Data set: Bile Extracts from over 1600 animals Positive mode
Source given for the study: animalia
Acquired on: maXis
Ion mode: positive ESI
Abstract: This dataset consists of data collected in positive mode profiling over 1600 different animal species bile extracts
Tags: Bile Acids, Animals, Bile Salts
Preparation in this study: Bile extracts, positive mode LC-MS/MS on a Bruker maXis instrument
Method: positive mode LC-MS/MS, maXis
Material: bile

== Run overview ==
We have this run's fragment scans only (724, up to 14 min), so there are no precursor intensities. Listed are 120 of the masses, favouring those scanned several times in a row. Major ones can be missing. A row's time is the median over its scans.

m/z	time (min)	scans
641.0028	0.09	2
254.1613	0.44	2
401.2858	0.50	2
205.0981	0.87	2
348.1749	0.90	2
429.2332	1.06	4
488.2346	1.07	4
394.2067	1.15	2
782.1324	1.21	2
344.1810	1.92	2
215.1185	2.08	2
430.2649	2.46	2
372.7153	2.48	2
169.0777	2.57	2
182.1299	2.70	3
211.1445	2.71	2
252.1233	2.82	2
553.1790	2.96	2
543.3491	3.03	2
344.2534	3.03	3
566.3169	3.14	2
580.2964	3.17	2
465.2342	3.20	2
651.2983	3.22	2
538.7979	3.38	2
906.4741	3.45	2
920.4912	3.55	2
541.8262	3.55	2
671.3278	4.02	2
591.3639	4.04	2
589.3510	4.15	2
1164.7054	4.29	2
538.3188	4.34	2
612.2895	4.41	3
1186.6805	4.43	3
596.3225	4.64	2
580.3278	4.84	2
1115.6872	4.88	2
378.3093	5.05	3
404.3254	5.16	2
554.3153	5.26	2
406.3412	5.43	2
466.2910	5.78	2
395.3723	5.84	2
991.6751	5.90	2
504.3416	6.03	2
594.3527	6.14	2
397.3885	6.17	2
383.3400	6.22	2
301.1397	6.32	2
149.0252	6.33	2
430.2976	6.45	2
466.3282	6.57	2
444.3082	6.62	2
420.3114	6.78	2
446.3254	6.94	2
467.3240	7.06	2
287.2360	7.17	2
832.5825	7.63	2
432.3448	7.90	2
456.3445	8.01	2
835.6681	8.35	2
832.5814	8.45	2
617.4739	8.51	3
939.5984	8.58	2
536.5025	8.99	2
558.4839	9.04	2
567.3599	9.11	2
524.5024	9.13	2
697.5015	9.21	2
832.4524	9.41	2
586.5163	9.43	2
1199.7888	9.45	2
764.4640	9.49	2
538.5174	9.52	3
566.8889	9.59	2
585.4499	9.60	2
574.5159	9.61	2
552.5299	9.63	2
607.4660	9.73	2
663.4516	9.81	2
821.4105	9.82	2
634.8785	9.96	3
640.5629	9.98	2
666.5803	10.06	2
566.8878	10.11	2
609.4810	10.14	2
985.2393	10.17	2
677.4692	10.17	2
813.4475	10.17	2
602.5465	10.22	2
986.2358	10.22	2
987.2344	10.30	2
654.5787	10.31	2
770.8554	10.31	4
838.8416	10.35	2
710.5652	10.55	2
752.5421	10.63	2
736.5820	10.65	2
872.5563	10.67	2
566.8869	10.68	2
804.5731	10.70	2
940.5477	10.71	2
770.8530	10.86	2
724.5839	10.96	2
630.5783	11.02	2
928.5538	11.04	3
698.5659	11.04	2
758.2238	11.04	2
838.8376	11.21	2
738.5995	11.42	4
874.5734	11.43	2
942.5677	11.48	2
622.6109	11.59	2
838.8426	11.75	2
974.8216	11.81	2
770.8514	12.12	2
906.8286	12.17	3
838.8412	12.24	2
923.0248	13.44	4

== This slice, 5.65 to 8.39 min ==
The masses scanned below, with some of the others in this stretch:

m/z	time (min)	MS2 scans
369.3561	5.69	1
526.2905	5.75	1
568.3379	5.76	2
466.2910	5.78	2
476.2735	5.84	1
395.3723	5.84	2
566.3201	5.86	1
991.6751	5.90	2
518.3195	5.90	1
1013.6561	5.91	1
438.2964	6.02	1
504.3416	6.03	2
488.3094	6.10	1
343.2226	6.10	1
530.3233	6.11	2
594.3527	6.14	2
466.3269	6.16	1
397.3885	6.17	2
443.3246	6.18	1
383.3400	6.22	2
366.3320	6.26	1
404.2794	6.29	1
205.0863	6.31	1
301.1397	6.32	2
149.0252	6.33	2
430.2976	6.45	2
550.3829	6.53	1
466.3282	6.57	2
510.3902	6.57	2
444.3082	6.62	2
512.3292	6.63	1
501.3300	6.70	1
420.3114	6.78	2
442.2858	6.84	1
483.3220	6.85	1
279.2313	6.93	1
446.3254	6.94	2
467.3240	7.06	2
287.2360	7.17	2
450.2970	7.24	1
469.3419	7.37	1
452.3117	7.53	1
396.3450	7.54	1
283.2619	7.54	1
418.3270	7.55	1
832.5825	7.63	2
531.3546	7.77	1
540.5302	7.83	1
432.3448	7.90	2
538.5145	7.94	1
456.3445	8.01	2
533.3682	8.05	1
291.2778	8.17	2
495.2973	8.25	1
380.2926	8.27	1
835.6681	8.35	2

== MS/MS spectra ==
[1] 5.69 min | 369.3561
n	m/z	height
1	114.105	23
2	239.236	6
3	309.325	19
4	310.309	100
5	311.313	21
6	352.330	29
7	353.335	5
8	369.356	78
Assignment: Level 2: C21H44N4O | [M+H]+ | C(C)CCCCCCCCCCCCCC(=O)NCCCCN=C(N)N Chain isomers are possible.

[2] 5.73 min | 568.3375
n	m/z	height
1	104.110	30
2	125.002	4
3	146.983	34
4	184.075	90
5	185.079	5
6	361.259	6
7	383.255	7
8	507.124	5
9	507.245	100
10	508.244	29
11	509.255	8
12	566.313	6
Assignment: The ion is C30H51NO7P+. A better scan would help confirm this. Much of the strong signal is not assigned to this ion.

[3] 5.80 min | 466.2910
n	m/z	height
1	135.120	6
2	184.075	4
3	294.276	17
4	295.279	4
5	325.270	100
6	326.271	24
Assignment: The ion is C22H45NO7P+. A better scan would help confirm this.

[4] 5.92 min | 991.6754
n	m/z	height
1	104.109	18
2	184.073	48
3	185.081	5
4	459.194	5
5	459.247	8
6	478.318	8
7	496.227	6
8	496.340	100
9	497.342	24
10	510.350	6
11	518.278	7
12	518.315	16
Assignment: The ion is C48H101N2O14P2+. Class: Glycerophospholipids.
Assigned peaks: 184.073 = C5H15NO4P+; 185.081 = C9H13O4+; 478.318 = C27H44NO6+; 496.340 = C24H51NO7P+

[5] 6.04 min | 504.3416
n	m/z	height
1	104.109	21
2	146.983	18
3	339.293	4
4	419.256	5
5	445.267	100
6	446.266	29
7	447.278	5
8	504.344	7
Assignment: The ion is C24H52NNaO6P+. A better scan would help confirm this.

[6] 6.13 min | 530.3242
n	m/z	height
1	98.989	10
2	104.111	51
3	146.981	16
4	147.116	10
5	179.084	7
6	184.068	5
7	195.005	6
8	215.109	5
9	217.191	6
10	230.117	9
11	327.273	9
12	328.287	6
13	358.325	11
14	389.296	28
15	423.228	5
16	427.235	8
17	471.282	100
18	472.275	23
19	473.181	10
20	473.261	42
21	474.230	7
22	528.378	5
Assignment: The ion is C27H49NO7P+. A better scan would help confirm this.

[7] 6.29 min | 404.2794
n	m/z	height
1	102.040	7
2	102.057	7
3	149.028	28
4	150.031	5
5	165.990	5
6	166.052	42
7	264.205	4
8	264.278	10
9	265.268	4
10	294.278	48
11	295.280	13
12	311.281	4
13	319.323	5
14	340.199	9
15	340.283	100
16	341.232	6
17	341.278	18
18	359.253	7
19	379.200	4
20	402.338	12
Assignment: Ion formula probably C21H42NO4S+.

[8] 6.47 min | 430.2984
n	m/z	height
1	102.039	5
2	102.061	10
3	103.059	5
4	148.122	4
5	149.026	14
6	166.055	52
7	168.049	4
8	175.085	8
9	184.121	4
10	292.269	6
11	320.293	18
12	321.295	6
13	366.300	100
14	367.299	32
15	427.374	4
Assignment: C23H44NO4S+; most likely C23H43NO4S as [M+H]+. No structure assigned. Class: Carboxylic acids and derivatives.
Assigned peaks: 102.039 = C4H8NS+; 166.055 = C5H12NO3S+; 168.049 = C8H10NOS+; 366.300 = C22H40NO3+ loss of CH4OS

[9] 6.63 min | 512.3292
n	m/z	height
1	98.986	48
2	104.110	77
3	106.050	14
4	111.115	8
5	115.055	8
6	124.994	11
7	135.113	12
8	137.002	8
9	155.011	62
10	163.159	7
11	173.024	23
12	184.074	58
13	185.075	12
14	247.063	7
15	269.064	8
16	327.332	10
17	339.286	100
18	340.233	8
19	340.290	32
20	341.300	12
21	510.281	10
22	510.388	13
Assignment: Ion formula probably C24H51NO8P+. A better scan would help confirm this.

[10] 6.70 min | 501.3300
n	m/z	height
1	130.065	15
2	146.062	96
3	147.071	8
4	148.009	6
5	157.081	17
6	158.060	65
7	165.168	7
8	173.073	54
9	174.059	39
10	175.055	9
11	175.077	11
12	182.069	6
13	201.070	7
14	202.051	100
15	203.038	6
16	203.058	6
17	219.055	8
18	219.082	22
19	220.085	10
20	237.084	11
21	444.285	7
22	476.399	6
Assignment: C29H45N2O5+; most likely C29H44N2O5 as [M+H]+. No structure assigned.
Assigned peaks: 130.065 = C9H8N+; 158.060 = C10H8NO+; 173.073 = C10H9N2O+; 201.070 = C16H9+; 202.051 = C11H8NO3+; 219.082 = C16H11O+

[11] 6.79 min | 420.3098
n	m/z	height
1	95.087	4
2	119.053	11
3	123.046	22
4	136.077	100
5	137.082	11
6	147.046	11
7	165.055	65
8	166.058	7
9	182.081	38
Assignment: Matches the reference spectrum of Tyr-C16:0. Formula C25H41NO4, ion [M+H]+, structure CCCCCCCCCCCCCCCC(=O)NC(Cc1ccc(O)cc1)C(=O)O. Chain, branch and double-bond positions are not determined.
Assigned peaks: 95.087 = C7H11+; 123.046 = C7H7O2+; 136.077 = C8H10NO+; 165.055 = C9H9O3+; 182.081 = C9H12NO3+

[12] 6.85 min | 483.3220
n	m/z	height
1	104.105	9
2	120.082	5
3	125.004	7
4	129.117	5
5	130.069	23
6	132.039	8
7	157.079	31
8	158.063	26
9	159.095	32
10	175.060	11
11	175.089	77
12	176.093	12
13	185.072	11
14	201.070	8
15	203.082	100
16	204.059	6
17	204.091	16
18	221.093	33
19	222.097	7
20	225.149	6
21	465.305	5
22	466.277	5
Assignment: Ion formula probably C29H43N2O4+. Much of the strong signal is not assigned to this ion.

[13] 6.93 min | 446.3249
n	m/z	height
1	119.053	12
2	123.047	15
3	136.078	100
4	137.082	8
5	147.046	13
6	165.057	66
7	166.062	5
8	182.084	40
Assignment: The ion is C27H44NO4+. A better scan would help confirm this. Much of the strong signal is not assigned to this ion.

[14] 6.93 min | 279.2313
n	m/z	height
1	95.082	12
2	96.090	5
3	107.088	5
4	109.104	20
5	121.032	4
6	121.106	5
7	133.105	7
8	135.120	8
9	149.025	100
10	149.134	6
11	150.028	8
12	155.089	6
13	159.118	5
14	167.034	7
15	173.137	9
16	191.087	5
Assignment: Ion formula probably C18H31O2+. Much of the strong signal is not assigned to this ion.

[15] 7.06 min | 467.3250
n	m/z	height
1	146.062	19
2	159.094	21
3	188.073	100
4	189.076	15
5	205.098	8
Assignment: C29H42N2O3, seen as [M+H]+: FA 18:2 amide of tryptophan.
Assigned peaks: 146.062 = C9H8NO+; 188.073 = C11H10NO2+; 205.098 = C11H13N2O2+

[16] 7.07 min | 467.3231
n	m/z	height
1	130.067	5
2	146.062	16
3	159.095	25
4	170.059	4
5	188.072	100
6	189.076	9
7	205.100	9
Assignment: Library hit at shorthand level: FA 18:2 amide of tryptophan | C29H42N2O3 | [M+H]+.
Assigned peaks: 130.067 = C9H8N+; 188.072 = C11H10NO2+

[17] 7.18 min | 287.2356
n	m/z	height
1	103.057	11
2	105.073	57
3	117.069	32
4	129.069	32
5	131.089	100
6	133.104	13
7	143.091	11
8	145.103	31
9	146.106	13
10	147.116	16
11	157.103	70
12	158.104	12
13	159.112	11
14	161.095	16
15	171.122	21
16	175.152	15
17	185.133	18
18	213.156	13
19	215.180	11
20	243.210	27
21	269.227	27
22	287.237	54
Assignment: The ion is C20H31O+. A better scan would help confirm this. Much of the strong signal is not assigned to this ion.

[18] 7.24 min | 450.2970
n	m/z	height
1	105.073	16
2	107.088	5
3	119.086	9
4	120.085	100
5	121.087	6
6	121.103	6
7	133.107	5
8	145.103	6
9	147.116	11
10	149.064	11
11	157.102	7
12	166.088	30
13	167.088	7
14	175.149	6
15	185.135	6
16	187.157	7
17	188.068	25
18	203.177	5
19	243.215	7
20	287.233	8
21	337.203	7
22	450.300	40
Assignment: The ion is C27H41NNaO3+. Another ion of the same compound would help confirm this. Much of the strong signal is not assigned to this ion.

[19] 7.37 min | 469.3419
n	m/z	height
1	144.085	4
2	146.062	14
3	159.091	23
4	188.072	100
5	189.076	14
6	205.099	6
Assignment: The ion is C29H45N2O3+.
Assigned peaks: 146.062 = C9H8NO+; 188.072 = C11H10NO2+; 205.099 = C11H13N2O2+

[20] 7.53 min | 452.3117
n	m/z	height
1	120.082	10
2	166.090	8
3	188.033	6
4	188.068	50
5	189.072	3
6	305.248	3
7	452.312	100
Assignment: C27H43NNaO3+; most likely C27H43NO3 as [M+Na]+. No structure assigned.
Assigned peaks: 120.082 = C8H10N+; 188.033 = C8H7NNaO3+; 188.068 = C9H11NNaO2+; 452.312 = precursor

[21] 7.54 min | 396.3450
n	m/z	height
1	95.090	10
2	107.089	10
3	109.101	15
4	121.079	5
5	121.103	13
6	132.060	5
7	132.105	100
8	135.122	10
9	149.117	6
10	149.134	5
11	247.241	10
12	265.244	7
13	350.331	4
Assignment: The ion is C24H46NO3+. Much of the strong signal is not assigned to this ion.

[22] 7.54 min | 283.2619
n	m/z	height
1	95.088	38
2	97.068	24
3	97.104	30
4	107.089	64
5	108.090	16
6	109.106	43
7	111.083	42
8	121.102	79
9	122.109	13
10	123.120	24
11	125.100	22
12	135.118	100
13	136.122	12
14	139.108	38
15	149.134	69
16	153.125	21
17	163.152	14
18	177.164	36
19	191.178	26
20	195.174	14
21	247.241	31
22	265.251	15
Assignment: The ion is C18H35O2+. A better scan would help confirm this. Much of the strong signal is not assigned to this ion.

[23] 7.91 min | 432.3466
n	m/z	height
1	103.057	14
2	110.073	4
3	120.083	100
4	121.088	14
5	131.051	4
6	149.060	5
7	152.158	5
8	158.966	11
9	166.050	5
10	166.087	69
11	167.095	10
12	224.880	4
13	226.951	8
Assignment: [M+H]+ of C27H45NO3; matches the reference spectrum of CCCCCCCCCCCCCCCCCC(=O)NC(Cc1ccccc1)C(=O)O. The spectrum does not place double bonds or branches.
Assigned peaks: 131.051 = C9H7O+; 149.060 = C9H9O2+; 166.087 = C9H12NO2+

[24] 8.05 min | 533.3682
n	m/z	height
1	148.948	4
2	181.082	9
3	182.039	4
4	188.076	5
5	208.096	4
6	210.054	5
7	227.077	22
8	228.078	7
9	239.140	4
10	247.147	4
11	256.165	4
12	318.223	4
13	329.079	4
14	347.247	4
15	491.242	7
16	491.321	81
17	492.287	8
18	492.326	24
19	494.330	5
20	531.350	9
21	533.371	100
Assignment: The ion is C32H50N2NaO3+. Another ion of the same compound would help confirm this.

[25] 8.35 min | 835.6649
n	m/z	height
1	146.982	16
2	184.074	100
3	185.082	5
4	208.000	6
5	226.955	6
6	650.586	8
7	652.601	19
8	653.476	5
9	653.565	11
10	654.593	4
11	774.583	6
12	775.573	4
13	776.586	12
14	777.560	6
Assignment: The ion is C47H93N2NaO6P+. Class: Sphingolipids.
Assigned peaks: 146.982 = C2H5NaO4P+; 208.000 = C3H8NNaO6P+

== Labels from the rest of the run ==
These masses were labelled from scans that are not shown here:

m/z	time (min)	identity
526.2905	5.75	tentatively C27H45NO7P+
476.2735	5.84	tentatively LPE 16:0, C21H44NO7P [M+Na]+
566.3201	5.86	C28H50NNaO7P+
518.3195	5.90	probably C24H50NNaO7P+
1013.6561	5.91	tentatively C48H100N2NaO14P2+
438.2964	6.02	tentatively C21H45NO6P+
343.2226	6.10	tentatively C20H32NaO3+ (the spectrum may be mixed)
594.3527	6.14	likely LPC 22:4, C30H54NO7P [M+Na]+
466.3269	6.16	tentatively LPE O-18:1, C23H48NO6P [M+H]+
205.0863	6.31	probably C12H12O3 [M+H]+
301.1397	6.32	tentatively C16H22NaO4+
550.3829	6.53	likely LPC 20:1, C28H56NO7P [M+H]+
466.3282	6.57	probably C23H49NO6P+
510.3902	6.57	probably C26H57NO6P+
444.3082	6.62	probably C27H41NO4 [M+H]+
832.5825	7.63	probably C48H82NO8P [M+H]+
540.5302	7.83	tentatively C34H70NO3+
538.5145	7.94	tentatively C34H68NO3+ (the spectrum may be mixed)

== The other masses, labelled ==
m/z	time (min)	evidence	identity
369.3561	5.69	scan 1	putatively CCCCCCCCCCCCCCCC(=O)NCCCCN=C(N)N or an isomer, C21H44N4O [M+H]+
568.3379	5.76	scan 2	probably C30H51NO7P+ (the spectrum may be mixed)
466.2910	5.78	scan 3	probably C22H45NO7P+
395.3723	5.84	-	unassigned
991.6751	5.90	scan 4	C48H101N2O14P2+
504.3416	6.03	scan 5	probably C24H52NNaO6P+
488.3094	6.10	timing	probably [M+Na]+ of the molecule that gives 466.3269 (tentatively LPE O-18:1)
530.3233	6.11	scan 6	probably C27H49NO7P+
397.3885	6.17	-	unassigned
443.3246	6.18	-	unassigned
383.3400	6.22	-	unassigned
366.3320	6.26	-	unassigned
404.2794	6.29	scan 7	tentatively C21H42NO4S+
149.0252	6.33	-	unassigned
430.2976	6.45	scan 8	probably C23H43NO4S [M+H]+
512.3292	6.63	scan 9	tentatively C24H51NO8P+
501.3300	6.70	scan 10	probably C29H44N2O5 [M+H]+
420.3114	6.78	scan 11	putatively Tyr-C16:0 or an isomer, C25H41NO4 [M+H]+
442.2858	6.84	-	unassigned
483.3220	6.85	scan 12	tentatively C29H43N2O4+ (the spectrum may be mixed)
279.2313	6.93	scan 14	tentatively C18H31O2+ (the spectrum may be mixed)
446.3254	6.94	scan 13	probably C27H44NO4+ (the spectrum may be mixed)
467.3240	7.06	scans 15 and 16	putatively FA 18:2 amide of tryptophan, C29H42N2O3 [M+H]+
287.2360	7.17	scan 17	probably C20H31O+ (the spectrum may be mixed)
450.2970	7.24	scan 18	probably C27H41NNaO3+ (the spectrum may be mixed)
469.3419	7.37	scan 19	C29H45N2O3+
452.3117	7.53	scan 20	probably C27H43NO3 [M+Na]+
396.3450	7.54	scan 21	probably C24H46NO3+ (the spectrum may be mixed)
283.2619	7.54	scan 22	probably C18H35O2+ (the spectrum may be mixed)
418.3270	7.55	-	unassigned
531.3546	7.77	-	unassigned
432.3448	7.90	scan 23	putatively CCCCCCCCCCCCCCCCCC(=O)NC(Cc1ccccc1)C(=O)O or an isomer, C27H45NO3 [M+H]+
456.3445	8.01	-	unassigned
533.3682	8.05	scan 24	probably C32H50N2NaO3+
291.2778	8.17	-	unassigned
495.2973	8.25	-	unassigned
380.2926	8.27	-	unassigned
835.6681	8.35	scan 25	C47H93N2NaO6P+

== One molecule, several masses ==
- At 6.16 min, 2 masses probably come from one molecule, tentatively LPE O-18:1 (C23H48NO6P): 466.3269 [M+H]+ and 488.3094 [M+Na]+.